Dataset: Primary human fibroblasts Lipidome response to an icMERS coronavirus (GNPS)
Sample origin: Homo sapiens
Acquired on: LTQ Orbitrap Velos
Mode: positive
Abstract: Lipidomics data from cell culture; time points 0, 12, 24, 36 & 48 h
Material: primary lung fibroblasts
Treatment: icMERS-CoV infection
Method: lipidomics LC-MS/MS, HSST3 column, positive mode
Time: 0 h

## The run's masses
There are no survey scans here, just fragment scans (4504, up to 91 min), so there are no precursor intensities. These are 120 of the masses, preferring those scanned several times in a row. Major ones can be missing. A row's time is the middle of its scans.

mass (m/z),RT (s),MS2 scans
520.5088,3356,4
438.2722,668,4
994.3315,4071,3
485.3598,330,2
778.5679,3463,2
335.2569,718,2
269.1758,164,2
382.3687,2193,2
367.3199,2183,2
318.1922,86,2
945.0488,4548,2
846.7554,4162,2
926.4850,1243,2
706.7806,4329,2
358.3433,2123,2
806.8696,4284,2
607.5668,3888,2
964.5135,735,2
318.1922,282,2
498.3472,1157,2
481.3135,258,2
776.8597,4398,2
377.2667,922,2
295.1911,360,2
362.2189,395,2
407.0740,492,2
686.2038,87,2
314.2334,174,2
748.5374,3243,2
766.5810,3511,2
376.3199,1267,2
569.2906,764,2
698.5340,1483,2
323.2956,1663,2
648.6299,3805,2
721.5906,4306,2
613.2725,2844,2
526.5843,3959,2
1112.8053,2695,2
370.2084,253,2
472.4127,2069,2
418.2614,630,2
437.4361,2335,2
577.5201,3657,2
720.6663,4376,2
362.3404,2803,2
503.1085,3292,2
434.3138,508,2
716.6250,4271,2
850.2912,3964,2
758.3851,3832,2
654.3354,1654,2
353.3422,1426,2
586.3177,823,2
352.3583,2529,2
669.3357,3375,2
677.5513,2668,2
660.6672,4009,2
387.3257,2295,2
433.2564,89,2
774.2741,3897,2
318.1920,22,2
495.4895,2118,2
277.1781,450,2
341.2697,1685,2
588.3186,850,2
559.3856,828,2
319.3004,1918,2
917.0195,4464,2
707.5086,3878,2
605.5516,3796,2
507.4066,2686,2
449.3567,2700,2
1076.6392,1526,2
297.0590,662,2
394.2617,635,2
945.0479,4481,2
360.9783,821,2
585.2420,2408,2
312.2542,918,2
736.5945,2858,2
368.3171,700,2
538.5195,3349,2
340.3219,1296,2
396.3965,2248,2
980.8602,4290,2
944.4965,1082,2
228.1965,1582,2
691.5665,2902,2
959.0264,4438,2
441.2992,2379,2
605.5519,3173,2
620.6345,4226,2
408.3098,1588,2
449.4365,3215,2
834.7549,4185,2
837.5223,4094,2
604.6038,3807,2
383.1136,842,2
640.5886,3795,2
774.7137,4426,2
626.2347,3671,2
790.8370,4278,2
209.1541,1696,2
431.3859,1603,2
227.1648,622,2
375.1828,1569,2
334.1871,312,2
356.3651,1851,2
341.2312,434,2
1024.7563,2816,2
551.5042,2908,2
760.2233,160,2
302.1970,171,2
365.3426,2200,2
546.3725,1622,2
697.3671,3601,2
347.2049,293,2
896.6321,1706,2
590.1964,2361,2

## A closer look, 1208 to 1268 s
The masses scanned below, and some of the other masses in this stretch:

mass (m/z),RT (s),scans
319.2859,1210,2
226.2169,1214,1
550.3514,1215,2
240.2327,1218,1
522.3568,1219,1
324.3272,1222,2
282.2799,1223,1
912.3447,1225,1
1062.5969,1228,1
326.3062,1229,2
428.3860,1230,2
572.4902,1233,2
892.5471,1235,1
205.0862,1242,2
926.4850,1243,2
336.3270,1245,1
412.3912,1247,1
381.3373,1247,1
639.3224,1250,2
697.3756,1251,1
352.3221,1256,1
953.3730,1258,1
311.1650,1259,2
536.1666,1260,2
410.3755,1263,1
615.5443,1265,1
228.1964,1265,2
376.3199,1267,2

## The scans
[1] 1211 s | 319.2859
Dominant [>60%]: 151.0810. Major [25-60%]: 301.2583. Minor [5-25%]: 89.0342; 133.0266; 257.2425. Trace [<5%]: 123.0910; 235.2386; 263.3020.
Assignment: Ion formula C18H39O4+; adduct and structure open. A better scan would help confirm this. Much of the strong signal is not assigned to this ion.

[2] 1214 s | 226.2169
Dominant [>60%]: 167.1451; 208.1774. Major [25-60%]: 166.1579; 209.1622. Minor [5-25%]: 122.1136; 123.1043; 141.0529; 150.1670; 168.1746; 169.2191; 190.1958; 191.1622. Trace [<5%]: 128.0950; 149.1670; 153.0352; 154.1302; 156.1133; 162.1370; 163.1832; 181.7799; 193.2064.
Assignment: Ion formula probably C14H28NO+. A better scan would help confirm this. Much of the strong signal is not assigned to this ion.

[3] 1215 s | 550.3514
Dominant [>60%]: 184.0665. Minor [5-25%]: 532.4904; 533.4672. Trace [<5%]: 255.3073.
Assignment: Ion formula C27H53NO8P+; adduct and structure open. A better scan would help confirm this.

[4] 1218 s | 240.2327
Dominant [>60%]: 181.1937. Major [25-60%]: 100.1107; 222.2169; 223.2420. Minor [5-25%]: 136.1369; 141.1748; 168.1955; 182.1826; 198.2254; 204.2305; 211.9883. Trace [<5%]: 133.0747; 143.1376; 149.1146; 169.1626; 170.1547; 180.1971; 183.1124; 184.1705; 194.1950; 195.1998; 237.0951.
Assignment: Ion formula probably C15H30NO+.

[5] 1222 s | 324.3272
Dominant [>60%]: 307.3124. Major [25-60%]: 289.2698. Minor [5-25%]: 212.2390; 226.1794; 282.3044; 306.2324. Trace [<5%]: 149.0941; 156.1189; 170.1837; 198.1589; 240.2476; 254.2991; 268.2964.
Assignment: Ion formula C21H42NO+; adduct and structure open. A better scan would help confirm this. Much of the strong signal is not assigned to this ion.

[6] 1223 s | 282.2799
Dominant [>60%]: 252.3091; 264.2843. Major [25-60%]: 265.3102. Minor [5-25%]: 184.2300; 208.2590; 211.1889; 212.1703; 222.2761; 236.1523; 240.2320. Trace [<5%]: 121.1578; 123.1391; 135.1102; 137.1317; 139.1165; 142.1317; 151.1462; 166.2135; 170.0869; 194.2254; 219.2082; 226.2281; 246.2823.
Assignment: Ion formula probably C18H36NO+. Much of the strong signal is not assigned to this ion.

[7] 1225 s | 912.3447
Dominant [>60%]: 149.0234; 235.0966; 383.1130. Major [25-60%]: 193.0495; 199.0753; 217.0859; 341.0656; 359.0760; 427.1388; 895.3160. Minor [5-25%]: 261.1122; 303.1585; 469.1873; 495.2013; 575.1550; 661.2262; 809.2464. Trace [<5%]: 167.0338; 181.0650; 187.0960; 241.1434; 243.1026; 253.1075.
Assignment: Ion C49H54NO16+, likely [M+NH4]+ of C49H50O16; structure open.
Peak formulas, by exact mass:
  149.0234 C8H5O3+
  181.0650 C13H9O+
  193.0495 C10H9O4+
  199.0753 C13H11O2+
  217.0859 C13H13O3+
  235.0966 C13H15O4+
  253.1075 C13H17O5+
  261.1122 C15H17O4+
  303.1585 C18H23O4+
  341.0656 C18H13O7+
  359.0760 C18H15O8+
  383.1130 C21H19O7+
  427.1388 C23H23O8+
  469.1873 C26H29O8+
  495.2013 C28H31O8+
  575.1550 C31H27O11+
  661.2262 C36H37O12+
  809.2464 C44H41O15+
  895.3160 C49H51O16+ (loss of NH3)

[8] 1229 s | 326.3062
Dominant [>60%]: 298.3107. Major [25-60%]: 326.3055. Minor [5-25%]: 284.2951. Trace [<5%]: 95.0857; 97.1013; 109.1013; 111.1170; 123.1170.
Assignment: Ion formula C20H40NO2+; adduct and structure open.
Peak formulas, by exact mass:
  284.2951 C18H38NO+ (loss of C2H2O)
  298.3107 C19H40NO+ (loss of CO)
  326.3055 precursor

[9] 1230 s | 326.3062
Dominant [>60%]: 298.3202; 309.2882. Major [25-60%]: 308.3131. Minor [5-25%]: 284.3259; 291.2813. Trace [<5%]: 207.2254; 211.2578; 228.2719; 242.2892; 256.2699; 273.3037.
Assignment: Ion formula C20H40NO2+; adduct and structure open. A better scan would help confirm this. Much of the strong signal is not assigned to this ion.

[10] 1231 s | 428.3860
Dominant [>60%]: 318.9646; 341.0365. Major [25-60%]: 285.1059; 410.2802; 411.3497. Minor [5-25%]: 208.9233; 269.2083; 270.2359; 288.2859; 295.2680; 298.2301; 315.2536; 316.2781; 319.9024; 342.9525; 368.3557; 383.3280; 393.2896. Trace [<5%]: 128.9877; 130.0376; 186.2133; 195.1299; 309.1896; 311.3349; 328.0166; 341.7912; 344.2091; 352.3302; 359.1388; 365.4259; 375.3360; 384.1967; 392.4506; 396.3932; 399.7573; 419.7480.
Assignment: Ion formula probably C24H50N3O3+. A better scan would help confirm this. Much of the strong signal is not assigned to this ion.

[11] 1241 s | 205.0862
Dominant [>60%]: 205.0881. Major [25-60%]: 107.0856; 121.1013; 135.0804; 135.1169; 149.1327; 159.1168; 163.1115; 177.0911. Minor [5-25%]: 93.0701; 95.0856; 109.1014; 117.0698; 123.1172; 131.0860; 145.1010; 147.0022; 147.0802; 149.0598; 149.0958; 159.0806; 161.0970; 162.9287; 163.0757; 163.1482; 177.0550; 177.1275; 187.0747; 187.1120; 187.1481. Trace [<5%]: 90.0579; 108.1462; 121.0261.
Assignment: Ion formula C12H13O3+; adduct and structure open. A better scan would help confirm this.

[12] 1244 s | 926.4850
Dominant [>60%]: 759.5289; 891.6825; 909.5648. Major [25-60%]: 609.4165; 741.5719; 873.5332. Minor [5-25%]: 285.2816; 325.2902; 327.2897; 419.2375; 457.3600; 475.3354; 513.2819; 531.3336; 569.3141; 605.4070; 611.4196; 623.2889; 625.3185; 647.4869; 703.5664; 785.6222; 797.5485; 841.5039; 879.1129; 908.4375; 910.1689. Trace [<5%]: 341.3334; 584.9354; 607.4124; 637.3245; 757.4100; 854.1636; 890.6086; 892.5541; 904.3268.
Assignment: Ion formula C57H68NO10+; adduct and structure open. A better scan would help confirm this. Much of the strong signal is not assigned to this ion.

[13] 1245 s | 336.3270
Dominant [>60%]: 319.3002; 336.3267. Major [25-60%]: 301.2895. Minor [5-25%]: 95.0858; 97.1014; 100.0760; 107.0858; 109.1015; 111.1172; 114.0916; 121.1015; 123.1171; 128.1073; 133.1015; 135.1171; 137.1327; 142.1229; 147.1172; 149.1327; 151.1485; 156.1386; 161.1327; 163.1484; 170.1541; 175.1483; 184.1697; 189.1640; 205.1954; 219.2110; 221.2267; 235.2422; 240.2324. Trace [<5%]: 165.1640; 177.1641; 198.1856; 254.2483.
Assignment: Tentatively the lipid FA 22:2 amide (C22H41NO, [M+H]+).
Peak formulas, by exact mass:
  95.0858 C7H11+
  97.1014 C7H13+
  100.0760 C5H10NO+
  107.0858 C8H11+
  109.1015 C8H13+
  111.1172 C8H15+
  114.0916 C6H12NO+
  121.1015 C9H13+
  123.1171 C9H15+
  128.1073 C7H14NO+
  133.1015 C10H13+
  135.1171 C10H15+
  137.1327 C10H17+
  142.1229 C8H16NO+
  147.1172 C11H15+
  149.1327 C11H17+
  151.1485 C11H19+
  156.1386 C9H18NO+
  161.1327 C12H17+
  163.1484 C12H19+
  165.1640 C12H21+
  170.1541 C10H20NO+
  175.1483 C13H19+
  177.1641 C13H21+
  184.1697 C11H22NO+
  198.1856 C12H24NO+
  205.1954 C15H25+
  219.2110 C16H27+
  221.2267 C16H29+
  235.2422 C17H31+
  240.2324 C15H30NO+ (loss of C7H12)
  254.2483 C16H32NO+ (loss of C6H10)
  301.2895 C22H37+ (loss of H2O + NH3)
  319.3002 C22H39O+ (loss of NH3)
  336.3267 precursor

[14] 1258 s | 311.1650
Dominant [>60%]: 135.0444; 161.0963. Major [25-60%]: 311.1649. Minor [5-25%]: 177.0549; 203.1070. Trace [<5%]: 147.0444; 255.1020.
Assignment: Avobenzone, C20H22O3, [M+H]+, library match (level 2). SMILES COc1ccc(C(=O)CC(=O)c2ccc(C(C)(C)C)cc2)cc1. Class: Linear 1,3-diarylpropanoids.
Peak formulas, by exact mass:
  135.0444 C8H7O2+ methylenedioxybenzyl or methoxybenzoyl
  147.0444 C9H7O2+
  161.0963 C11H13O+ from *C(=O)c1ccc(C(C)(C)C)cc1
  177.0549 C10H9O3+ from *C(=O)CC(=O)c1ccc(OC)cc1
  203.1070 C13H15O2+ from *C(=O)CC(=O)c1ccc(C(C)(C)C)cc1
  255.1020 C16H15O3+ from *c1ccc(C(=O)CC(=O)c2ccc(OC)cc2)cc1
  311.1649 precursor

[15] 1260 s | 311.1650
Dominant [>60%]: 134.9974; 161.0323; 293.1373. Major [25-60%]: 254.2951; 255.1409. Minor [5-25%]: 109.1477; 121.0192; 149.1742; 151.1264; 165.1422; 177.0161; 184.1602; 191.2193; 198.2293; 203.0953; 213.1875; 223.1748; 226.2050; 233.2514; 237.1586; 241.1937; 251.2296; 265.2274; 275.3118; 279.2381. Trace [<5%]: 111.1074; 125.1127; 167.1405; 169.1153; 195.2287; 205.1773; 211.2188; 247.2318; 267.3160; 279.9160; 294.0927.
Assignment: Ion formula C20H23O3+; adduct and structure open. A better scan would help confirm this. Much of the strong signal is not assigned to this ion.

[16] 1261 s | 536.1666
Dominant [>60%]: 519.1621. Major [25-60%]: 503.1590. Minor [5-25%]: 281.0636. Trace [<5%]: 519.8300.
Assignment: Reads as siloxane background ion. A better scan would help confirm this.

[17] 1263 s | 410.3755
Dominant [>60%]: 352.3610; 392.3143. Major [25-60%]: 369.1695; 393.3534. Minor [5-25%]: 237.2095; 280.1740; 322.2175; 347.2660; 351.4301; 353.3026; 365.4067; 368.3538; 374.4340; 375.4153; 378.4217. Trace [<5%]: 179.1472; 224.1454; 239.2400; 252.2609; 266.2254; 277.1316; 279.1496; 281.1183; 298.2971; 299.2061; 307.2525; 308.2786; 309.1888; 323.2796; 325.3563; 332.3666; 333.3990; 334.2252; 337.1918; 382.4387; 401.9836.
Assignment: Ion formula probably C24H48N3O2+. A better scan would help confirm this. Much of the strong signal is not assigned to this ion.

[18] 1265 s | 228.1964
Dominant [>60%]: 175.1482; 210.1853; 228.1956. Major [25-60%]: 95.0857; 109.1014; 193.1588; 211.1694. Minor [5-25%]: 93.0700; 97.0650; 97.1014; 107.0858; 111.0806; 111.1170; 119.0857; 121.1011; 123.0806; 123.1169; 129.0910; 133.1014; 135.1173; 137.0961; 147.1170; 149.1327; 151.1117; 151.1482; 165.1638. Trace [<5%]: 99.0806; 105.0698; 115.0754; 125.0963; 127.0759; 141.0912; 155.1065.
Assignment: Ion formula C13H26NO2+; adduct and structure open. Likely class: Fatty Acyls.
Peak formulas, by exact mass:
  93.0700 C7H9+
  95.0857 C7H11+
  97.0650 C6H9O+
  97.1014 C7H13+
  107.0858 C8H11+
  109.1014 C8H13+
  111.0806 C7H11O+
  111.1170 C8H15+
  119.0857 C9H11+
  121.1011 C9H13+
  123.0806 C8H11O+
  123.1169 C9H15+
  129.0910 C7H13O2+ (loss of C6H13N)
  133.1014 C10H13+
  135.1173 C10H15+
  141.0912 C8H13O2+ (loss of C5H13N)
  147.1170 C11H15+
  149.1327 C11H17+
  151.1117 C10H15O+
  151.1482 C11H19+ (loss of C2H7NO2)
  165.1638 C12H21+ (loss of CH5NO2)
  175.1482 C13H19+ (loss of 2 H2O + NH3)
  193.1588 C13H21O+ (loss of H2O + NH3)
  210.1853 C13H24NO+ (loss of H2O)
  211.1694 C13H23O2+ (loss of NH3)
  228.1956 precursor

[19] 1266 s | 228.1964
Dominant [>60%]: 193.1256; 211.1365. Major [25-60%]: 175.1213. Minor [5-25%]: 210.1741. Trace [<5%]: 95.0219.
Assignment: Ion formula C13H26NO2+; adduct and structure open. A better scan would help confirm this. Much of the strong signal is not assigned to this ion.

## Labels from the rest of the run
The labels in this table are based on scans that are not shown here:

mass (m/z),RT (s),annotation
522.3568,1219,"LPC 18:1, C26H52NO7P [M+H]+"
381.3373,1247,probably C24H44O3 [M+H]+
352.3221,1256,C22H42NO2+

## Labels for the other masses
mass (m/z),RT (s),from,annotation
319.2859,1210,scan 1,probably C18H39O4+ (the spectrum may be mixed)
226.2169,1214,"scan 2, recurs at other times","tentatively C14H28NO+ (the spectrum may be mixed) (perhaps background, or a peak's tail)"
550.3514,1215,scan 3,probably C27H53NO8P+
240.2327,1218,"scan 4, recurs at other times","tentatively C15H30NO+ (perhaps background, or a peak's tail)"
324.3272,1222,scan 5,probably C21H42NO+ (the spectrum may be mixed)
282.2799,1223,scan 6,tentatively C18H36NO+ (the spectrum may be mixed)
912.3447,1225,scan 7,probably C49H50O16 [M+NH4]+
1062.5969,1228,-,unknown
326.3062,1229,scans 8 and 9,C20H40NO2+
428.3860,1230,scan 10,tentatively C24H50N3O3+ (the spectrum may be mixed)
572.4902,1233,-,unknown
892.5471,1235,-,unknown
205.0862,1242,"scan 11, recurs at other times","probably C12H13O3+ (perhaps background, or a peak's tail)"
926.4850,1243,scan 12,probably C57H68NO10+ (the spectrum may be mixed)
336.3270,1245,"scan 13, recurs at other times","tentatively FA 22:2 amide, C22H41NO [M+H]+, usually a lab contaminant (perhaps background, or a peak's tail)"
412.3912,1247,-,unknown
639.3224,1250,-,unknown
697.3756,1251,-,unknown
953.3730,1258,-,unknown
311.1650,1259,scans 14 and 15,"putatively Avobenzone, C20H22O3 [M+H]+"
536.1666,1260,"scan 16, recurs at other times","probably a siloxane background ion (perhaps background, or a peak's tail)"
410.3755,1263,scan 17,tentatively C24H48N3O2+ (the spectrum may be mixed)
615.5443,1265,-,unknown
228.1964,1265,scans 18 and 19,C13H26NO2+
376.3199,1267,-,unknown